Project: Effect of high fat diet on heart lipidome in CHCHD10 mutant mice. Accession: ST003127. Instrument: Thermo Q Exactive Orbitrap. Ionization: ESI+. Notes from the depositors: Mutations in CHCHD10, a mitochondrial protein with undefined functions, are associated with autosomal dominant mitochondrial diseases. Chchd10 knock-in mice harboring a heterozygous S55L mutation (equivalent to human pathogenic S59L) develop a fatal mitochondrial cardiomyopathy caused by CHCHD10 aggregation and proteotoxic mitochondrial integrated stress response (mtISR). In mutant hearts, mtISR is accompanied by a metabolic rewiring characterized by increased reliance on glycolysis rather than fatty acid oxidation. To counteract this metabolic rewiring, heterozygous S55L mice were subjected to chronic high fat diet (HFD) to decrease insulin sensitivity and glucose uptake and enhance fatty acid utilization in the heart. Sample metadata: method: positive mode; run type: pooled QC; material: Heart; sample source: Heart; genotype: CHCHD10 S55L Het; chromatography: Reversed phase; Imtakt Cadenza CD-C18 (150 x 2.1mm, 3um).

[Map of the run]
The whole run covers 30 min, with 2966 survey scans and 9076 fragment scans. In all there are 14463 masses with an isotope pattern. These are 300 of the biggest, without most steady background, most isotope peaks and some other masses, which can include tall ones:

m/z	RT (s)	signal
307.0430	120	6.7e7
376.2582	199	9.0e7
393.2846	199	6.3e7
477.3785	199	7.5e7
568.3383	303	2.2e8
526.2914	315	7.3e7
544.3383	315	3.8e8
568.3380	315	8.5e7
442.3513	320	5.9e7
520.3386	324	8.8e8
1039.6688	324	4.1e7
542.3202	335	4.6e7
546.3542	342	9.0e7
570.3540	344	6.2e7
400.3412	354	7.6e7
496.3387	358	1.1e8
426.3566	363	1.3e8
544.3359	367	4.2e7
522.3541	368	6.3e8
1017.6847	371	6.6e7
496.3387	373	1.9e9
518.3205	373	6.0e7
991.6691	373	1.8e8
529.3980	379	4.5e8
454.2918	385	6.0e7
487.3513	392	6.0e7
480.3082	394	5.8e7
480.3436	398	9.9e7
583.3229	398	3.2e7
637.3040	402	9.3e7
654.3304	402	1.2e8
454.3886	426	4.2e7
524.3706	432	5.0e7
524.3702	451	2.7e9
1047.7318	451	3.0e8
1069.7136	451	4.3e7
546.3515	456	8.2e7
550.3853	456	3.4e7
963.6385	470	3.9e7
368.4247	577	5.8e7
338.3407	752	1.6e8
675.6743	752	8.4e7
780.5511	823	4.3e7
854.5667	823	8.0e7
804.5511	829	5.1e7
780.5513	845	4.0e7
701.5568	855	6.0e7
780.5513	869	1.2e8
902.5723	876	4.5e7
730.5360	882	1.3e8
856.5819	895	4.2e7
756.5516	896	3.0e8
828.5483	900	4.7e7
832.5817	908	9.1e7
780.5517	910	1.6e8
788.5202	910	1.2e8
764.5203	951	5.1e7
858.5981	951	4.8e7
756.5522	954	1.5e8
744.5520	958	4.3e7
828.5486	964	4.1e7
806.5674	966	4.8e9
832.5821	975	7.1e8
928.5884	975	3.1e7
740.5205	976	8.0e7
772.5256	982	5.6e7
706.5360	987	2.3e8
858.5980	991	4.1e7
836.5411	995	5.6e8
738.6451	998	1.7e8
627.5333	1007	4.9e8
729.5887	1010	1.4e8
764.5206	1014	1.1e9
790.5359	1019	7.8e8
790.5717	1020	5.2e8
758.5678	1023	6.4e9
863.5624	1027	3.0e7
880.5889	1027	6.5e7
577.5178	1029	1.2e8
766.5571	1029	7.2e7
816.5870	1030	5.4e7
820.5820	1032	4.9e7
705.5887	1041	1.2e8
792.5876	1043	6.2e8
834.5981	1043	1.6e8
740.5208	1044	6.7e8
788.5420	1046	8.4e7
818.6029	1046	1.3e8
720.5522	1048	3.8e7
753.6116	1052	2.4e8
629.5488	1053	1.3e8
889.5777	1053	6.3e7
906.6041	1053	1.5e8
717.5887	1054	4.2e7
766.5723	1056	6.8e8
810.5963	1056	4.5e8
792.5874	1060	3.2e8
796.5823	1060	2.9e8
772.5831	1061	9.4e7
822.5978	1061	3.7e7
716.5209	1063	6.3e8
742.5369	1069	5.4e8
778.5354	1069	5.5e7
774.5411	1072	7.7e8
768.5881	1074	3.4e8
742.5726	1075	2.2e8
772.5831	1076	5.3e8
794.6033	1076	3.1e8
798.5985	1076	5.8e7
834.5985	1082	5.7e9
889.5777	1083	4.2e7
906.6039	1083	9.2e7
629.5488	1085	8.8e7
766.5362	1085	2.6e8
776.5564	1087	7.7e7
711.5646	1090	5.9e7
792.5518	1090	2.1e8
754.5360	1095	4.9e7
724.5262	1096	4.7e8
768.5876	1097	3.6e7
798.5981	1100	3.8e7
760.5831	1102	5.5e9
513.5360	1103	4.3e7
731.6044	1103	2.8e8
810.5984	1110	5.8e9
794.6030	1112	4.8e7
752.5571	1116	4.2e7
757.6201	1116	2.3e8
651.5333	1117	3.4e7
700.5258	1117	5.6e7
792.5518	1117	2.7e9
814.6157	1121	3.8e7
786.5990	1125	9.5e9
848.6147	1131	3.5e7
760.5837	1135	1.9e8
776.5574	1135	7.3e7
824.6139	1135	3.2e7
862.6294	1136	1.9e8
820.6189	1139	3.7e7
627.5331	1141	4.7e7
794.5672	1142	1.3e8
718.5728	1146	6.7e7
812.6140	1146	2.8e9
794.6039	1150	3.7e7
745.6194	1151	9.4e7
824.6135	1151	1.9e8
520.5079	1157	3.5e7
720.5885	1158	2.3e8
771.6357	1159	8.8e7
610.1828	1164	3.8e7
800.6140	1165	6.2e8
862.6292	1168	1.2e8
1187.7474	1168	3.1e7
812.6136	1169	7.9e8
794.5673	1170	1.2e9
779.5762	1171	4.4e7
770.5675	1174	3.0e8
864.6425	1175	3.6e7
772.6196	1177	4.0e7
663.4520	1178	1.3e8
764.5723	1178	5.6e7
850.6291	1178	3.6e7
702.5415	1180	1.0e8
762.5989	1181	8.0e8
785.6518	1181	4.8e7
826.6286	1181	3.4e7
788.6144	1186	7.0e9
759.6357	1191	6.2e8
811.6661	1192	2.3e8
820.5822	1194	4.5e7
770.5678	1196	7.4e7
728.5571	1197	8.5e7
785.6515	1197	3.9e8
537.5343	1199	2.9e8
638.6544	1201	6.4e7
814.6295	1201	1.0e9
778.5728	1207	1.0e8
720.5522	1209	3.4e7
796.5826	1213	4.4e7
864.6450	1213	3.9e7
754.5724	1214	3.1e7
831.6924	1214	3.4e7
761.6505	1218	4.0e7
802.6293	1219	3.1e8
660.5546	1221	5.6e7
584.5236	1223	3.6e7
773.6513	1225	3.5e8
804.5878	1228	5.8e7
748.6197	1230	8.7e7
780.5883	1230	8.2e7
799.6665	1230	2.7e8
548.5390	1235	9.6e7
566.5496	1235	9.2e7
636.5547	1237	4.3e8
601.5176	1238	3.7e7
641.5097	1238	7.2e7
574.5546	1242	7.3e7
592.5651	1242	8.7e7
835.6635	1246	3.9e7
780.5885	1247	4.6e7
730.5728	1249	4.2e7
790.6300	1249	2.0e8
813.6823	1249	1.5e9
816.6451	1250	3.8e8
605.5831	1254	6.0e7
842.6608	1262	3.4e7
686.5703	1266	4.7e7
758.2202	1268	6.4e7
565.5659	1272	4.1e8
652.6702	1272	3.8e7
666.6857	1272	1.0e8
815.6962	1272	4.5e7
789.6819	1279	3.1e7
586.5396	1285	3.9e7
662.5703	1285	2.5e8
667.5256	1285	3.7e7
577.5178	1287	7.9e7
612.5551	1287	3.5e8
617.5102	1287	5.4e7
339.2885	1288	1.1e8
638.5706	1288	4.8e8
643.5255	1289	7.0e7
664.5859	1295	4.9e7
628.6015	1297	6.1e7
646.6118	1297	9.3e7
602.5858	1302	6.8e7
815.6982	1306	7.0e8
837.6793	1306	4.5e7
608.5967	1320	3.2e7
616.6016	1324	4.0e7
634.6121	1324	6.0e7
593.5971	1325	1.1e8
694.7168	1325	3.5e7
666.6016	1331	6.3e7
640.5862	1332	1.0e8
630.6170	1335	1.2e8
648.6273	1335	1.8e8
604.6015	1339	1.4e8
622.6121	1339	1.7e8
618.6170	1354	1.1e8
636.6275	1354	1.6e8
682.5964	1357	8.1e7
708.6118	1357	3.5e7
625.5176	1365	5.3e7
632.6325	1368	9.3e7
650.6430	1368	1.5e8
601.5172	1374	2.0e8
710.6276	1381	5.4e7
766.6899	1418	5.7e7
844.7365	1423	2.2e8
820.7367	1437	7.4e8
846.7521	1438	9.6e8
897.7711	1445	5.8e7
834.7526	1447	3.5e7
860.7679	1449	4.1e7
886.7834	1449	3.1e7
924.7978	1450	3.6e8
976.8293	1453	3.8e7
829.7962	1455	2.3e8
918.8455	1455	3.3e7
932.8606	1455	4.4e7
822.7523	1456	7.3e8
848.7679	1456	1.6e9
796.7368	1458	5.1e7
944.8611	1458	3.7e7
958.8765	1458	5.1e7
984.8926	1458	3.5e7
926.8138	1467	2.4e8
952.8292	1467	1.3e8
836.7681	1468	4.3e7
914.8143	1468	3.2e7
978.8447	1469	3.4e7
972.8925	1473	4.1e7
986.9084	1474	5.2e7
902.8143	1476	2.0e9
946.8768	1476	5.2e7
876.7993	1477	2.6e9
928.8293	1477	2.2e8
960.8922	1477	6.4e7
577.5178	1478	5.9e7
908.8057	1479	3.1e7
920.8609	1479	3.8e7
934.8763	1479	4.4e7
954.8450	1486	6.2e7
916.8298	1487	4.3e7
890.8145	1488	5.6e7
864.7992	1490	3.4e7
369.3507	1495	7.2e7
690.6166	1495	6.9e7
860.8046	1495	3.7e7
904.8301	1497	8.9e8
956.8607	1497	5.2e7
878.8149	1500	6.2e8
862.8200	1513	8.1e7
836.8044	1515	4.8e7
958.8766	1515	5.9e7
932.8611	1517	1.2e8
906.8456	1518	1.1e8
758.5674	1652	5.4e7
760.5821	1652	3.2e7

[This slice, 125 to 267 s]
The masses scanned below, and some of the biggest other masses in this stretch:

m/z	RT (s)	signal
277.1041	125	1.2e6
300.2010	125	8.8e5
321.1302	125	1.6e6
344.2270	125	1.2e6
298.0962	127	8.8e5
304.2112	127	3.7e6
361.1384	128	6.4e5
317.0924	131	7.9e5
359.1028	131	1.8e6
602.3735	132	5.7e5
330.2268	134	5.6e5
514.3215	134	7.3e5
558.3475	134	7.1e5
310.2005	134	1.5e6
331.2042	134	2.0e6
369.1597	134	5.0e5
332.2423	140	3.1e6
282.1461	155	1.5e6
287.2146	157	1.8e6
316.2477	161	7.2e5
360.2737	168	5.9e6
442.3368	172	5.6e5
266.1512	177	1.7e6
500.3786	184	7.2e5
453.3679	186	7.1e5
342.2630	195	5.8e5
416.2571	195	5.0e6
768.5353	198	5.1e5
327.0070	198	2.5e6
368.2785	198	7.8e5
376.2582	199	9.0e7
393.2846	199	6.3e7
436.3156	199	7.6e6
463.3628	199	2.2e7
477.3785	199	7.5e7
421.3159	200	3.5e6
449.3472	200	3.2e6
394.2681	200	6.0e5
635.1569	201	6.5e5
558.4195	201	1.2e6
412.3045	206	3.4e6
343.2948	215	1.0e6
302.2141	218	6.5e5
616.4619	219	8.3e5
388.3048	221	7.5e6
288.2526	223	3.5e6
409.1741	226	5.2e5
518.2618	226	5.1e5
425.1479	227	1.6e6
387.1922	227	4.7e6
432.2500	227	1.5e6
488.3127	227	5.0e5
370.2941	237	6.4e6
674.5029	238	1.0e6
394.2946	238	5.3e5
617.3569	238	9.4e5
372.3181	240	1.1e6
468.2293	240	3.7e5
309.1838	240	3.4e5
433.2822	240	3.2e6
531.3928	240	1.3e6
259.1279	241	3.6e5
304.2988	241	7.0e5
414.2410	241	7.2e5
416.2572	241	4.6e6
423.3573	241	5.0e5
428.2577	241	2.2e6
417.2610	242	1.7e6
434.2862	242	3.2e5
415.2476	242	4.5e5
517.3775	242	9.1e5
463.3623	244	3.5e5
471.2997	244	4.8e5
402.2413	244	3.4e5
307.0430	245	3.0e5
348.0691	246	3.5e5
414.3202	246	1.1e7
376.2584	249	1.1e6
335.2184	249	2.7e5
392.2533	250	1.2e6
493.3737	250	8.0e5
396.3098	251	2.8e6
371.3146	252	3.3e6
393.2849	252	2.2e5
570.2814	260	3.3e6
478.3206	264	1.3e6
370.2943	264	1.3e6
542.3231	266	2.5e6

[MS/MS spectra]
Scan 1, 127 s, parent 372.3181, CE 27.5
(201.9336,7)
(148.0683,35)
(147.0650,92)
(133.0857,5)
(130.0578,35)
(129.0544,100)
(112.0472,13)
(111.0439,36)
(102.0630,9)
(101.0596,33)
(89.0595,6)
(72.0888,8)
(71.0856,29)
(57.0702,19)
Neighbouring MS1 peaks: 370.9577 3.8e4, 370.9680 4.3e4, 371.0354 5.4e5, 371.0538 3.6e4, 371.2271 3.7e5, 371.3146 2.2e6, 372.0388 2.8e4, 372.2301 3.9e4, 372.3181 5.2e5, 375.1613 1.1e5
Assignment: [M+H]+ of C22H42O4, probably Di(2-ethylhexyl) adipate, CCCCC(CC)COC(=O)CCCCC(=O)OCC(CC)CCCC. Confidence 0.83. Likely class: Fatty Acyls. The selected precursor is its M+1 isotope peak.

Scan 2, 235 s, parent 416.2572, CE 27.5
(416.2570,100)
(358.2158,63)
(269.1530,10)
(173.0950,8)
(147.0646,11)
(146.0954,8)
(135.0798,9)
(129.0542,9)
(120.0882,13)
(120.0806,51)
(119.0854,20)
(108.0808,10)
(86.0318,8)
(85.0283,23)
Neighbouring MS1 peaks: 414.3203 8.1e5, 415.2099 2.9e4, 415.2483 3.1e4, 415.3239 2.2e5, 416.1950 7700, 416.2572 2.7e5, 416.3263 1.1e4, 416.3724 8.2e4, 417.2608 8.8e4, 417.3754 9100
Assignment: Peaks explained: 358.2158 C25H28NO+, 269.1530 C18H21O2+, 120.0806 C8H10N+, 119.0854 C9H11+, 108.0808 C7H10N+, 85.0283 C4H5O2+. [M+H]+ of C28H33NO2; a weak lead is Metapristone, CC#CC1(O)CCC2C3CCC4=CC(=O)CCC4=C3C(c3ccc(NC)cc3)CC21C or something close to it. Confidence 0.51. Likely class: Steroids and steroid derivatives.
Candidates for C28H33NO2 [M+H]+, with the chance of each:
Metapristone, CC#CC1(O)CCC2C3CCC4=CC(=O)CCC4=C3C(c3ccc(NC)cc3)CC21C 36%
not listed 64%

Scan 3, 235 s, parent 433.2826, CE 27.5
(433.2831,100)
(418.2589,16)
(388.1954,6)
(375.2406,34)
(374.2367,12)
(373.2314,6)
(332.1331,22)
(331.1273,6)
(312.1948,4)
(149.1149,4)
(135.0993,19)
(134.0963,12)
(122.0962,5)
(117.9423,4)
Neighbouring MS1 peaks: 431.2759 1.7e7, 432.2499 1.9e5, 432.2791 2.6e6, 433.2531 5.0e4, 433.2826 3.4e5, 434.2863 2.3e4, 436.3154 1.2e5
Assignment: Tentative composition C28H37N2O2+. Another ion of the same compound would help confirm this.

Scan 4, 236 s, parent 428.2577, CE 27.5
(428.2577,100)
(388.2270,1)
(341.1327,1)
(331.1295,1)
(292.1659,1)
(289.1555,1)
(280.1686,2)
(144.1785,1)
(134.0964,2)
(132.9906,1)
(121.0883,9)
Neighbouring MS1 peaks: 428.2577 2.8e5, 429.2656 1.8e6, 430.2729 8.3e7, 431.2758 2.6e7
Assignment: Tentative formulas, best first: C29H34NO2+, score 0.75. Assuming C29H34NO2+: fragments: 388.2270 C26H30NO2+, 280.1686 C19H22NO+, 134.0964 C9H12N+.

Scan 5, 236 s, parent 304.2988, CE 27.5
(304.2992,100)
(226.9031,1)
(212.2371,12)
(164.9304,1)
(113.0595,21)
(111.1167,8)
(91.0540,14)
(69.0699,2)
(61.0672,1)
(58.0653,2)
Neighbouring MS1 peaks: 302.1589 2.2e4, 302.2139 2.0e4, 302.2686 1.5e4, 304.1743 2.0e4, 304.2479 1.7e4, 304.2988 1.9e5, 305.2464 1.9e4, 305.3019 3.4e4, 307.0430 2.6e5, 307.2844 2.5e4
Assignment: Assigned product ions: 212.2371 C14H30N+, 111.1167 C8H15+, 91.0540 C7H7+, 58.0653 C3H8N+. The ion is C21H38N+. Confidence 1.00. Likely class: Benzene and substituted derivatives.

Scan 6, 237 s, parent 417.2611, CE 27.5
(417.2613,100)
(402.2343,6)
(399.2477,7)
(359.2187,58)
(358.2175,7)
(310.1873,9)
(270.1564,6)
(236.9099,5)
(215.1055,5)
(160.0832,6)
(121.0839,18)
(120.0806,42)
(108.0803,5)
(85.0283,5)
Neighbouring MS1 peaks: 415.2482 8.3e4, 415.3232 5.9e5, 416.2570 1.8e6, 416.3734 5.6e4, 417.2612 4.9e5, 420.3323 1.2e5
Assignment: Low-mass fragments fit 120.0806 C8H10N+, 108.0803 C7H10N+, 85.0283 C4H5O2+. Often a marker: 120.0806 (phenylalanine immonium); isomers are possible.

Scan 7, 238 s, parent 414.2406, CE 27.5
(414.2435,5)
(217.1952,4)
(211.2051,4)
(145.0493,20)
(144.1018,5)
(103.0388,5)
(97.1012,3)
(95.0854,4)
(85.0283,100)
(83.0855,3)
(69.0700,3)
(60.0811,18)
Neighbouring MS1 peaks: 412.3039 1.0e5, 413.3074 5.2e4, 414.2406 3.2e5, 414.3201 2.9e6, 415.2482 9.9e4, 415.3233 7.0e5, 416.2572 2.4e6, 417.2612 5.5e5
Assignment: Tentative formulas, best first: C20H36N3O4S+, score 0.50. Top candidate: [M+H]+ of C20H35N3O4S. Assuming C20H36N3O4S+: peaks explained: 145.0493 C6H9O4+, 85.0283 C4H5O2+, 60.0811 C3H10N+. The spectrum may be mixed.

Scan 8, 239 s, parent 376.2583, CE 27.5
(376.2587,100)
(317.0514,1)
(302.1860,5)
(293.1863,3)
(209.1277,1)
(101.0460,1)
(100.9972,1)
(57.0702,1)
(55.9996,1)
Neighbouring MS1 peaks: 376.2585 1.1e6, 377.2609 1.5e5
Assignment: Assigned ions: 302.1860 C17H24N3O2+, 293.1863 C16H25N2O3+, 57.0702 C4H9+. [M+H]+ of C21H33N3O3, probably CC(C)(C)C(=O)Nc1cc(NC(=O)C(C)(C)C)cc(NC(=O)C(C)(C)C)c1. Confidence 0.72.
Candidates for C21H33N3O3 [M+H]+, with the chance of each:
CC(C)(C)C(=O)Nc1cc(NC(=O)C(C)(C)C)cc(NC(=O)C(C)(C)C)c1 72%
not listed 28%

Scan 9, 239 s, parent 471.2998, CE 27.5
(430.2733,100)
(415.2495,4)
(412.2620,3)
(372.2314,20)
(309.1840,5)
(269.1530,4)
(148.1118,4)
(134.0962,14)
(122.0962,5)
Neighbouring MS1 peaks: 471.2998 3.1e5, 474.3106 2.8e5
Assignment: Assigned product ions: 430.2733 C29H36NO2+, 372.2314 C26H30NO+, 134.0962 C9H12N+. Tentative composition C31H39N2O2+. Confidence 0.70. Likely class: Steroids and steroid derivatives.

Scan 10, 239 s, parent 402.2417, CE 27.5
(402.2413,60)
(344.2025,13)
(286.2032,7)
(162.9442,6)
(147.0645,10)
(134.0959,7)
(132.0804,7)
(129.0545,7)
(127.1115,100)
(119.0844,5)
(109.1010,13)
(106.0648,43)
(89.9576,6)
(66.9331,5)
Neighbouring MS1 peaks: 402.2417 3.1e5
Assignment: Low-mass fragments fit 132.0804 C9H10N+, 129.0545 C6H9O3+, 127.1115 C8H15O+, 109.1010 C8H13+, 106.0648 C7H8N+. Tentative formulas, best first: C19H36N3O4S+, score 0.32.

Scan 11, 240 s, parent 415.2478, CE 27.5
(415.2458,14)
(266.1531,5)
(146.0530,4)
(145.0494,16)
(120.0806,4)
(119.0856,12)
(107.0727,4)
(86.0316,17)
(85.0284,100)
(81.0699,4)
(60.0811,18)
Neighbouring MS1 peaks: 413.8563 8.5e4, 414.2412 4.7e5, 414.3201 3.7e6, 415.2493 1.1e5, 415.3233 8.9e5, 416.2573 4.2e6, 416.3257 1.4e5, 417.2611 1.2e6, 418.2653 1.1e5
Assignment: Low-mass fragments fit 145.0494 C6H9O4+, 119.0856 C9H11+, 85.0284 C4H5O2+, 60.0811 C3H10N+. Often a marker: 85.0284 (the acylcarnitine marker); isomers are possible. The spectrum may be mixed.

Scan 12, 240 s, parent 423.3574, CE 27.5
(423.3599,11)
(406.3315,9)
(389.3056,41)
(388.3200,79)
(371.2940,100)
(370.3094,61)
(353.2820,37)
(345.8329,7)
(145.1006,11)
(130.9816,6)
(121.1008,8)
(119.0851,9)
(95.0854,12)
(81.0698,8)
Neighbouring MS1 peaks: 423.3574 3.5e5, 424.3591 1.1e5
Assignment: Precursor loses H2O + NH3 to 388.3200. Tentative formulas, best first: C25H47N2O3+, score 0.84. Top candidate: [M+H]+ of C25H46N2O3. Assuming C25H47N2O3+: fragments: 388.3200 C25H42NO2+, 370.3094 C25H40NO+.

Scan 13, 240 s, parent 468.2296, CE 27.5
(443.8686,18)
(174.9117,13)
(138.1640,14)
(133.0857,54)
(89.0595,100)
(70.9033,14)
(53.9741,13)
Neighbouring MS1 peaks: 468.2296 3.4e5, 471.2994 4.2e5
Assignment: Low-mass fragments fit 133.0857 C6H13O3+, 89.0595 C4H9O2+. Often a marker: 133.0857 (polyethylene glycol unit), 89.0595 (polyethylene glycol unit); isomers are possible.

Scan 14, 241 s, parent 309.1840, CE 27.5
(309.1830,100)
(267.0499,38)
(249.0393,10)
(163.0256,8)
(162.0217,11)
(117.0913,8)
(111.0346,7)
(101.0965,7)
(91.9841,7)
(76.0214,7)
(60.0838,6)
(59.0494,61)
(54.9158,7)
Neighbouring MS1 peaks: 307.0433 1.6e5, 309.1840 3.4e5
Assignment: Low-mass fragments fit 117.0913 C6H13O2+, 101.0965 C6H13O+, 59.0494 C3H7O+.

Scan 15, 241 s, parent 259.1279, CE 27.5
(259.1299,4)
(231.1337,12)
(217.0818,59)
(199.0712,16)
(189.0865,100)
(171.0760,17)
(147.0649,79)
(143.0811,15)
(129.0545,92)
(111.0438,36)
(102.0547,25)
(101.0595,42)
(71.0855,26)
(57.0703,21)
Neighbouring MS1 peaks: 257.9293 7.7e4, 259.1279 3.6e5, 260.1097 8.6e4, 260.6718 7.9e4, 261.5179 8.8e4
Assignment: Assigned product ions: 217.0818 C8H13N2O5+, 189.0865 C7H13N2O4+, 147.0649 C6H11O4+, 129.0545 C6H9O3+. Tentative composition C11H19N2O5+. Confidence 0.81.

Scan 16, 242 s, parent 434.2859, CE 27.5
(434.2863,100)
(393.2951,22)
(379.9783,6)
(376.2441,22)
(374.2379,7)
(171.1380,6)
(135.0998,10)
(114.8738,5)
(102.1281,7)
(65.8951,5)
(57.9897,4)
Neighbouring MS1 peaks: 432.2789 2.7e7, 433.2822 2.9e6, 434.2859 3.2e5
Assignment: Tentative composition C23H41NNaO5+. Another ion of the same compound would help confirm this.

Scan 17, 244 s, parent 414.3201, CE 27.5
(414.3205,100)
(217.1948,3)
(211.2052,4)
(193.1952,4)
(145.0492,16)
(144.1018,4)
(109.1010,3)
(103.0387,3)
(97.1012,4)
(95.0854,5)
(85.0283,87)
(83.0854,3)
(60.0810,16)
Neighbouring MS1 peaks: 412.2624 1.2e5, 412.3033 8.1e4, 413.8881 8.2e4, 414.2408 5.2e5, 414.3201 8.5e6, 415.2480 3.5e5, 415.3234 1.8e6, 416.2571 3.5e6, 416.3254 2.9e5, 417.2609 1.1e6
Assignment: Fragments: 211.2052 C14H27O+, 145.0492 C6H9O4+, 144.1018 C7H14NO2+, 95.0854 C7H11+, 85.0283 C4H5O2+, 60.0810 C3H10N+. Lipid: CAR 16:1;O (C23H43NO5, [M+H]+).

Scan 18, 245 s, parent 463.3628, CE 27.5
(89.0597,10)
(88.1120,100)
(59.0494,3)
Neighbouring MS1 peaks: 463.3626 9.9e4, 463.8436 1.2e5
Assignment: Low-mass fragments fit 89.0597 C4H9O2+, 88.1120 C5H14N+. Tentative formulas, best first: C26H47N4O3+, score 0.52. Top candidate: [M+H]+ of C26H46N4O3. The spectrum may be mixed.

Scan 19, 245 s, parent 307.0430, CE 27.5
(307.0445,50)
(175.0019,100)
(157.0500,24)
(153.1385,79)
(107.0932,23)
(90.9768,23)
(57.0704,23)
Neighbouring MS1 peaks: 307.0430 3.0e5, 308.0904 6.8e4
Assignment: Precursor loses C5H8O4 to 175.0019.

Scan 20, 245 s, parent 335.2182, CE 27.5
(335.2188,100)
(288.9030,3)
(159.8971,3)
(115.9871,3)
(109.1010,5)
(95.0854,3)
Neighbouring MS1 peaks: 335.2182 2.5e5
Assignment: Assigned product ions: 109.1010 C8H13+, 95.0854 C7H11+. Tentative composition C18H32NaO4+. Confidence 0.52.

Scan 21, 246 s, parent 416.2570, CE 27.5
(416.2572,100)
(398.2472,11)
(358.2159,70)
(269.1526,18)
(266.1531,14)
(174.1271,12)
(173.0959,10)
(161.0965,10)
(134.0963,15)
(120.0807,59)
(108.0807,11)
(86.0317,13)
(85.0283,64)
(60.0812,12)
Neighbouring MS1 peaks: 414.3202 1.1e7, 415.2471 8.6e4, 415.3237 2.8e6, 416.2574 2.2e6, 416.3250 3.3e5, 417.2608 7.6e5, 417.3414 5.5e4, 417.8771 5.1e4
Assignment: Fragment formulas: 358.2159 C25H28NO+, 120.0807 C8H10N+, 85.0283 C4H5O2+. The ion is C28H34NO2+. Confidence 1.00. Likely class: Steroids and steroid derivatives.

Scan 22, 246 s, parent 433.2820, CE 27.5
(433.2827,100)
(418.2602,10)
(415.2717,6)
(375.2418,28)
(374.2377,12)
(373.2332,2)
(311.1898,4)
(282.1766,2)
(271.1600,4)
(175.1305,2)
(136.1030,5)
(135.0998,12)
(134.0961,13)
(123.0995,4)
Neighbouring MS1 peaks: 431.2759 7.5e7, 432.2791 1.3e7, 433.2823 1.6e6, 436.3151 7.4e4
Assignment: Precursor loses H2O to 415.2717. Tentative composition C28H37N2O2+. Another ion of the same compound would help confirm this. Confidence 0.66.

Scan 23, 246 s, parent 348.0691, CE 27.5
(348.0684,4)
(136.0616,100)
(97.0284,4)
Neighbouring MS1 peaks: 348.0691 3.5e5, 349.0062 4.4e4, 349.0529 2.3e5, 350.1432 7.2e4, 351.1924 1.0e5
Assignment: Peaks explained: 136.0616 C5H6N5+, 97.0284 C5H5O2+. [M+H]+ of C10H14N5O7P; a weak lead is adenosine 5'-monophosphate, Nc1ncnc2c1ncn2C1OC(COP(=O)(O)O)C(O)C1O or something close to it. Confidence 0.61.
Candidates for C10H14N5O7P [M+H]+, with the chance of each:
adenosine 5'-monophosphate, Nc1ncnc2c1ncn2C1OC(COP(=O)(O)O)C(O)C1O 41%
2'-Adenylic acid, Nc1ncnc2c1ncn2C1OC(CO)C(O)C1OP(=O)(O)O 9%
3'-AMP, Nc1ncnc2c1ncn2C1OC(CO)C(OP(=O)(O)O)C1O 6%
Alpha-adenosine monophosphate, Nc1ncnc2ncn(C3OC(COP(=O)(O)O)C(O)C3O)c12 4%
not listed 40%

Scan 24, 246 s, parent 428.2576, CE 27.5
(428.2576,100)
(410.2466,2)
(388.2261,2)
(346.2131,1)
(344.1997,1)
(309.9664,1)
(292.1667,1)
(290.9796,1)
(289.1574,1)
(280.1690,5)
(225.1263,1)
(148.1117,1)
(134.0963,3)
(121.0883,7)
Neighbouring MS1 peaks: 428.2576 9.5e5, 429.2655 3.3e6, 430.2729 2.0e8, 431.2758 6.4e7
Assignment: Precursor loses H2O to 410.2466. Tentative composition C29H34NO2+. This spectrum alone may not be enough to confirm it. Confidence 0.74.

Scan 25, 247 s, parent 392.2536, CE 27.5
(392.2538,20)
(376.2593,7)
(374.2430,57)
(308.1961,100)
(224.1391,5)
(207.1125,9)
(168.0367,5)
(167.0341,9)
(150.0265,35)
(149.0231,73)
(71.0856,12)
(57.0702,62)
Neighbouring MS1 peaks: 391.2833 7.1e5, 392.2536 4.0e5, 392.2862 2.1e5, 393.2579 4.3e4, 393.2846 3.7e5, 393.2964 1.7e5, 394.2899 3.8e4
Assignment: Fragment formulas: 308.1961 C16H26N3O3+, 149.0231 C8H5O3+. Ion C21H34N3O4+, likely [M+H]+ of C21H33N3O4; structure open. Confidence 0.86.
Candidates for C21H33N3O4 [M+H]+, with the chance of each:
CC(C)(C)C(=O)Nc1cc(NC(=O)C(C)(C)C)c(O)c(NC(=O)C(C)(C)C)c1 (in silico) 19%
not listed 81%

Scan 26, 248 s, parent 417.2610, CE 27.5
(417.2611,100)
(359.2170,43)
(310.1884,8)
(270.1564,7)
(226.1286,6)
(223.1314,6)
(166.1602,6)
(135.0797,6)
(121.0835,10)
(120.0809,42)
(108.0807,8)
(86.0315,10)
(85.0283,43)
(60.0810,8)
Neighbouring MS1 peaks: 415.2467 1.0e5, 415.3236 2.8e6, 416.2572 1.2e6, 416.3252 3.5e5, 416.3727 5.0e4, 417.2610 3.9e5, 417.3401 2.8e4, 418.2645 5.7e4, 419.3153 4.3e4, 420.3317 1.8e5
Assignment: The ion is C28H34NO2+. Confidence 0.98. Likely class: Steroids and steroid derivatives. The selected precursor is its M+1 isotope peak.

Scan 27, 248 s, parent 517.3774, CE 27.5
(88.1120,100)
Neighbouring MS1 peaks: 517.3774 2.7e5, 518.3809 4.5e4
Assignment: Low-mass fragments fit 88.1120 C5H14N+. Tentative formulas, best first: C34H49N2O2+, score 0.79. Top candidate: [M+H]+ of C34H48N2O2.

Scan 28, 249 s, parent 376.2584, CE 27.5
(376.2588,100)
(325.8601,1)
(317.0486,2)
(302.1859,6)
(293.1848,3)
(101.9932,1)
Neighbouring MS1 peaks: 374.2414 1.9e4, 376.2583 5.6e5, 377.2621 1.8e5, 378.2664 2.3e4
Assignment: [M+H]+ of C21H33N3O3, probably CC(C)(C)C(=O)Nc1cc(NC(=O)C(C)(C)C)cc(NC(=O)C(C)(C)C)c1. A better scan would help confirm this. Confidence 0.72.
Candidates for C21H33N3O3 [M+H]+, with the chance of each:
CC(C)(C)C(=O)Nc1cc(NC(=O)C(C)(C)C)cc(NC(=O)C(C)(C)C)c1 72%
not listed 28%

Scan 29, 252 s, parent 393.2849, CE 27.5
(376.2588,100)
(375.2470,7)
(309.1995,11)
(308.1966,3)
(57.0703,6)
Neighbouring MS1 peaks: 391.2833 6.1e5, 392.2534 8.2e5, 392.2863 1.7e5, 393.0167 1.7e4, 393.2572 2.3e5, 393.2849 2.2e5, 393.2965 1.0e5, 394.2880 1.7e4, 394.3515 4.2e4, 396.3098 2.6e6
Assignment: Precursor loses NH3 to 376.2588. Tentative composition C21H37N4O3+. Confidence 0.60. The spectrum may be mixed.
Candidates for C21H33N3O3 [M+NH4]+, with the chance of each:
CC(C)(C)C(=O)Nc1cc(NC(=O)C(C)(C)C)cc(NC(=O)C(C)(C)C)c1 35%
N-[3,5-bis(3-methylbutanoylamino)phenyl]-3-methylbutanamide, CC(C)CC(=O)Nc1cc(NC(=O)CC(C)C)cc(NC(=O)CC(C)C)c1 18%
not listed 47%

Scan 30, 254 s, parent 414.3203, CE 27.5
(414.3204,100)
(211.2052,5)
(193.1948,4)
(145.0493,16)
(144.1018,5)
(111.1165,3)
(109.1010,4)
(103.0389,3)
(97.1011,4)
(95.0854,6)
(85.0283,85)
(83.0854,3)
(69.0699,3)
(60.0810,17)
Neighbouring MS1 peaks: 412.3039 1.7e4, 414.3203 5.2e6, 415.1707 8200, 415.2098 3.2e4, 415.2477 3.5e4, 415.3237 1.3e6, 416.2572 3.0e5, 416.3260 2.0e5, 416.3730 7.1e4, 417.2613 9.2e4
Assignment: Assigned ions: 145.0493 C6H9O4+, 85.0283 C4H5O2+, 60.0810 C3H10N+. Level 3: CAR 16:1;O | C23H43NO5 | [M+H]+.

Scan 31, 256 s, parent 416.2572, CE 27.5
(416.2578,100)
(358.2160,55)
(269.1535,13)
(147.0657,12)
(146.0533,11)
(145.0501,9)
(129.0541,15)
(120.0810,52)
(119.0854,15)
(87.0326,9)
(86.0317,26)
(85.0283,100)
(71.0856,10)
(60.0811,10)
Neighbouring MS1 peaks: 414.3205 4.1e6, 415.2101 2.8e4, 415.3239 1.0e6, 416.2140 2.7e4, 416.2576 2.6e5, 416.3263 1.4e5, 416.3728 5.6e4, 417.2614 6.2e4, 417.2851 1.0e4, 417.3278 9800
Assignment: Tentatively Metapristone, CC#CC1(O)CCC2C3CCC4=CC(=O)CCC4=C3C(c3ccc(NC)cc3)CC21C (C28H33NO2, [M+H]+). Confidence 0.60. Likely class: Steroids and steroid derivatives. A better scan would help confirm this.
Candidates for C28H33NO2 [M+H]+, with the chance of each:
Metapristone, CC#CC1(O)CCC2C3CCC4=CC(=O)CCC4=C3C(c3ccc(NC)cc3)CC21C 60%
not listed 40%

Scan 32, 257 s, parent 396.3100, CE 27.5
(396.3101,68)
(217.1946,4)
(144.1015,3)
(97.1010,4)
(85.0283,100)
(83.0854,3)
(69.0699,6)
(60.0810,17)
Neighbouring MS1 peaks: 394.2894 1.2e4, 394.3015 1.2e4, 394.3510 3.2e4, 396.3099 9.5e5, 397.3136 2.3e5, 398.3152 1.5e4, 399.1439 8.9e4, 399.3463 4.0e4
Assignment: Fragments: 85.0283 C4H5O2+, 69.0699 C5H9+, 60.0810 C3H10N+. The ion is C23H42NO4+. Confidence 1.00. Likely class: Fatty Acyls.

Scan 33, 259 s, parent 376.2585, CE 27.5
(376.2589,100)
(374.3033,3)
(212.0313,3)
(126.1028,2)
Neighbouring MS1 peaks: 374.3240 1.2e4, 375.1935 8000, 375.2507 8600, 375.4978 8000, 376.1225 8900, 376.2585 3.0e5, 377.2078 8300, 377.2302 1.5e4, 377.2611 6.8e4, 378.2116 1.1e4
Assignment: Tentative composition C21H34N3O3+. A better scan would help confirm this.

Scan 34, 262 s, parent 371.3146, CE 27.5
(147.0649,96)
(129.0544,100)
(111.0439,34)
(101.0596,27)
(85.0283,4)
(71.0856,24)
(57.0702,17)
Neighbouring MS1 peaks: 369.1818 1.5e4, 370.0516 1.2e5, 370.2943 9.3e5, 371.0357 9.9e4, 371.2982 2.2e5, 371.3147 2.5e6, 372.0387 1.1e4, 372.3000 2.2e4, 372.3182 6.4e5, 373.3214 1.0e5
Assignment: Fragment formulas: 147.0649 C6H11O4+, 129.0544 C6H9O3+, 111.0439 C6H7O2+. Level 2: Di(2-ethylhexyl) adipate | C22H42O4 | [M+H]+ | CCC(CCCC)COC(=O)CCCCC(=O)OCC(CC)CCCC

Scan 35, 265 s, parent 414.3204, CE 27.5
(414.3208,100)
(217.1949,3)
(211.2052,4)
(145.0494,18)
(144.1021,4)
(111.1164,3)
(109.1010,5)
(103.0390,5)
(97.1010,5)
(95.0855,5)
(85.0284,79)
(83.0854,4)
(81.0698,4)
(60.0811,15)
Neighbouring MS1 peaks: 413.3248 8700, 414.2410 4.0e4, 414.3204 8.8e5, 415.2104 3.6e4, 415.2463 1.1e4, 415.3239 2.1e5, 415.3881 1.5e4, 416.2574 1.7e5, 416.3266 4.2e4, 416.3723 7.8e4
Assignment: Assigned ions: 145.0494 C6H9O4+, 85.0284 C4H5O2+, 60.0811 C3H10N+. Level 3: CAR 16:1;O | C23H43NO5 | [M+H]+.

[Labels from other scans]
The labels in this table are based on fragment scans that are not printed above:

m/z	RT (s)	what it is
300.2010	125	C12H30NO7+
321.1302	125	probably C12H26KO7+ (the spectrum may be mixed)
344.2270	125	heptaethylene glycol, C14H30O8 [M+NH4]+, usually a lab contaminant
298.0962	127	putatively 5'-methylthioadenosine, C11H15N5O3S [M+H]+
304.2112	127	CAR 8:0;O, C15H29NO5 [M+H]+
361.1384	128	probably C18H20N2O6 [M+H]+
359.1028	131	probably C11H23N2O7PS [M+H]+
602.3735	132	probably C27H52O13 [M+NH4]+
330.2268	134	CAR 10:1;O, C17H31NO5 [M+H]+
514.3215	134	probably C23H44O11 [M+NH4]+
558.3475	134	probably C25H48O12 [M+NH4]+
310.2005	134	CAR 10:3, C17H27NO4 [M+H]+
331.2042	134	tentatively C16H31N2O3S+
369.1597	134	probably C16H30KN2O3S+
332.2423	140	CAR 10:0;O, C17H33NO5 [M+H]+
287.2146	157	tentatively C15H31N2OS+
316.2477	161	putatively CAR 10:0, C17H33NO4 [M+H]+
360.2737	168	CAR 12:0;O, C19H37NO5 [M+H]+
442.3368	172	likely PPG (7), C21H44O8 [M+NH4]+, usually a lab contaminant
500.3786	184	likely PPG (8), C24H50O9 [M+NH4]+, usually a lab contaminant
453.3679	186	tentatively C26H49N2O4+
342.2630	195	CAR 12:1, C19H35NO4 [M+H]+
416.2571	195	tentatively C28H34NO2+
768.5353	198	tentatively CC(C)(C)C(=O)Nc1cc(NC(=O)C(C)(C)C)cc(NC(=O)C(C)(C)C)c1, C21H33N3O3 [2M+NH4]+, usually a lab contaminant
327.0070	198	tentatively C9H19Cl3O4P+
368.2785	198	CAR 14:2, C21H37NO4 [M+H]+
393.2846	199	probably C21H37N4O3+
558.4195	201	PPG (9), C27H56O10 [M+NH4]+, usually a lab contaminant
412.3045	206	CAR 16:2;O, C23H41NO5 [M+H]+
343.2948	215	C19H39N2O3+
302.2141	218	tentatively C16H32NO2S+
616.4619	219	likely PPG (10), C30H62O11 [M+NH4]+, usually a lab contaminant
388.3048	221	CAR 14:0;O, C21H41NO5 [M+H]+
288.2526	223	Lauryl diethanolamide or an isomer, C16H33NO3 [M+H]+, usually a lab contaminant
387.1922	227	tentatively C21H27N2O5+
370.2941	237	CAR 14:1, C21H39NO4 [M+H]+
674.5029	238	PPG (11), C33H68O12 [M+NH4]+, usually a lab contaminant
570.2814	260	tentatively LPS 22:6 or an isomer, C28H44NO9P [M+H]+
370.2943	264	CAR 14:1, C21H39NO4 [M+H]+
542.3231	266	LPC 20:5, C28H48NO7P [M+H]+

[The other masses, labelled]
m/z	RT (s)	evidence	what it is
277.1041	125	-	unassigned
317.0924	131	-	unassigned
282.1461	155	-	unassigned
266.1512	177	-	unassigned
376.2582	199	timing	probably [M+H]+ of the molecule that gives 768.5353 (C21H33N3O3), usually a lab contaminant
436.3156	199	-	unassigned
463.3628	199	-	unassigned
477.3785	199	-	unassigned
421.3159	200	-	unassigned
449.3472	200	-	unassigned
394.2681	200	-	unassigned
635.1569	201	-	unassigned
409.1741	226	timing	probably [M+Na]+ of the molecule that gives 387.1922 (tentatively C21H26N2O5)
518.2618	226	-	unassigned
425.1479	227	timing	probably [M+K]+ of the molecule that gives 387.1922 (tentatively C21H26N2O5)
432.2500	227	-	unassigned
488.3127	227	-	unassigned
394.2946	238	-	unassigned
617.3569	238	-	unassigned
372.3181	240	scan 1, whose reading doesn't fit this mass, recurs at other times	unassigned (perhaps background, or a peak's tail)
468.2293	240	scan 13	unassigned
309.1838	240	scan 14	unassigned
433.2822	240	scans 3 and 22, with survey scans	probably an isotope peak of 430.2729, and not the ion that its scan alone suggests
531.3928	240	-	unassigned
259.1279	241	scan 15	tentatively C11H19N2O5+
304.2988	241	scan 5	C21H38N+
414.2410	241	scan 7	unassigned
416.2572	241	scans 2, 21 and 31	tentatively Metapristone or an isomer, C28H33NO2 [M+H]+
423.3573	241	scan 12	unassigned
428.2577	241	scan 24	tentatively C29H34NO2+
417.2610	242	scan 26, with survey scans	probably an isotope peak of 416.2572
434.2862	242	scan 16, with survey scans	probably an isotope peak of 430.2729, and not the ion that its scan alone suggests
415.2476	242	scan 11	unassigned
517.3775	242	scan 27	unassigned
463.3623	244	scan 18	unassigned
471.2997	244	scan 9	tentatively C31H39N2O2+
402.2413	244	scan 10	unassigned
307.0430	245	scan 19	unassigned
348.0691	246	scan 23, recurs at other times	tentatively adenosine 5'-monophosphate or an isomer, C10H14N5O7P [M+H]+ (perhaps background, or a peak's tail)
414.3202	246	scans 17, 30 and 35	CAR 16:1;O, C23H43NO5 [M+H]+
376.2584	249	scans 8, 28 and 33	likely CC(C)(C)C(=O)Nc1cc(NC(=O)C(C)(C)C)cc(NC(=O)C(C)(C)C)c1, C21H33N3O3 [M+H]+, usually a lab contaminant
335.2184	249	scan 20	tentatively C18H32NaO4+
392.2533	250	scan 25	probably C21H33N3O4 [M+H]+
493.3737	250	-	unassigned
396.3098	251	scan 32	C23H42NO4+
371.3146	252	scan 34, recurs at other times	putatively Di(2-ethylhexyl) adipate, C22H42O4 [M+H]+, usually a lab contaminant (perhaps background, or a peak's tail)
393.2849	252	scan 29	tentatively C21H37N4O3+ (the spectrum may be mixed)
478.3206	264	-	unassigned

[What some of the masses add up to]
- At 198 s, 2 masses probably come from one molecule, tentatively CC(C)(C)C(=O)Nc1cc(NC(=O)C(C)(C)C)cc(NC(=O)C(C)(C)C)c1 (C21H33N3O3), usually a lab contaminant: 768.5353 [2M+NH4]+ and 376.2582 [M+H]+.
- At 227 s, 3 masses probably come from one molecule, C21H26N2O5: 387.1922 [M+H]+, 409.1741 [M+Na]+ and 425.1479 [M+K]+.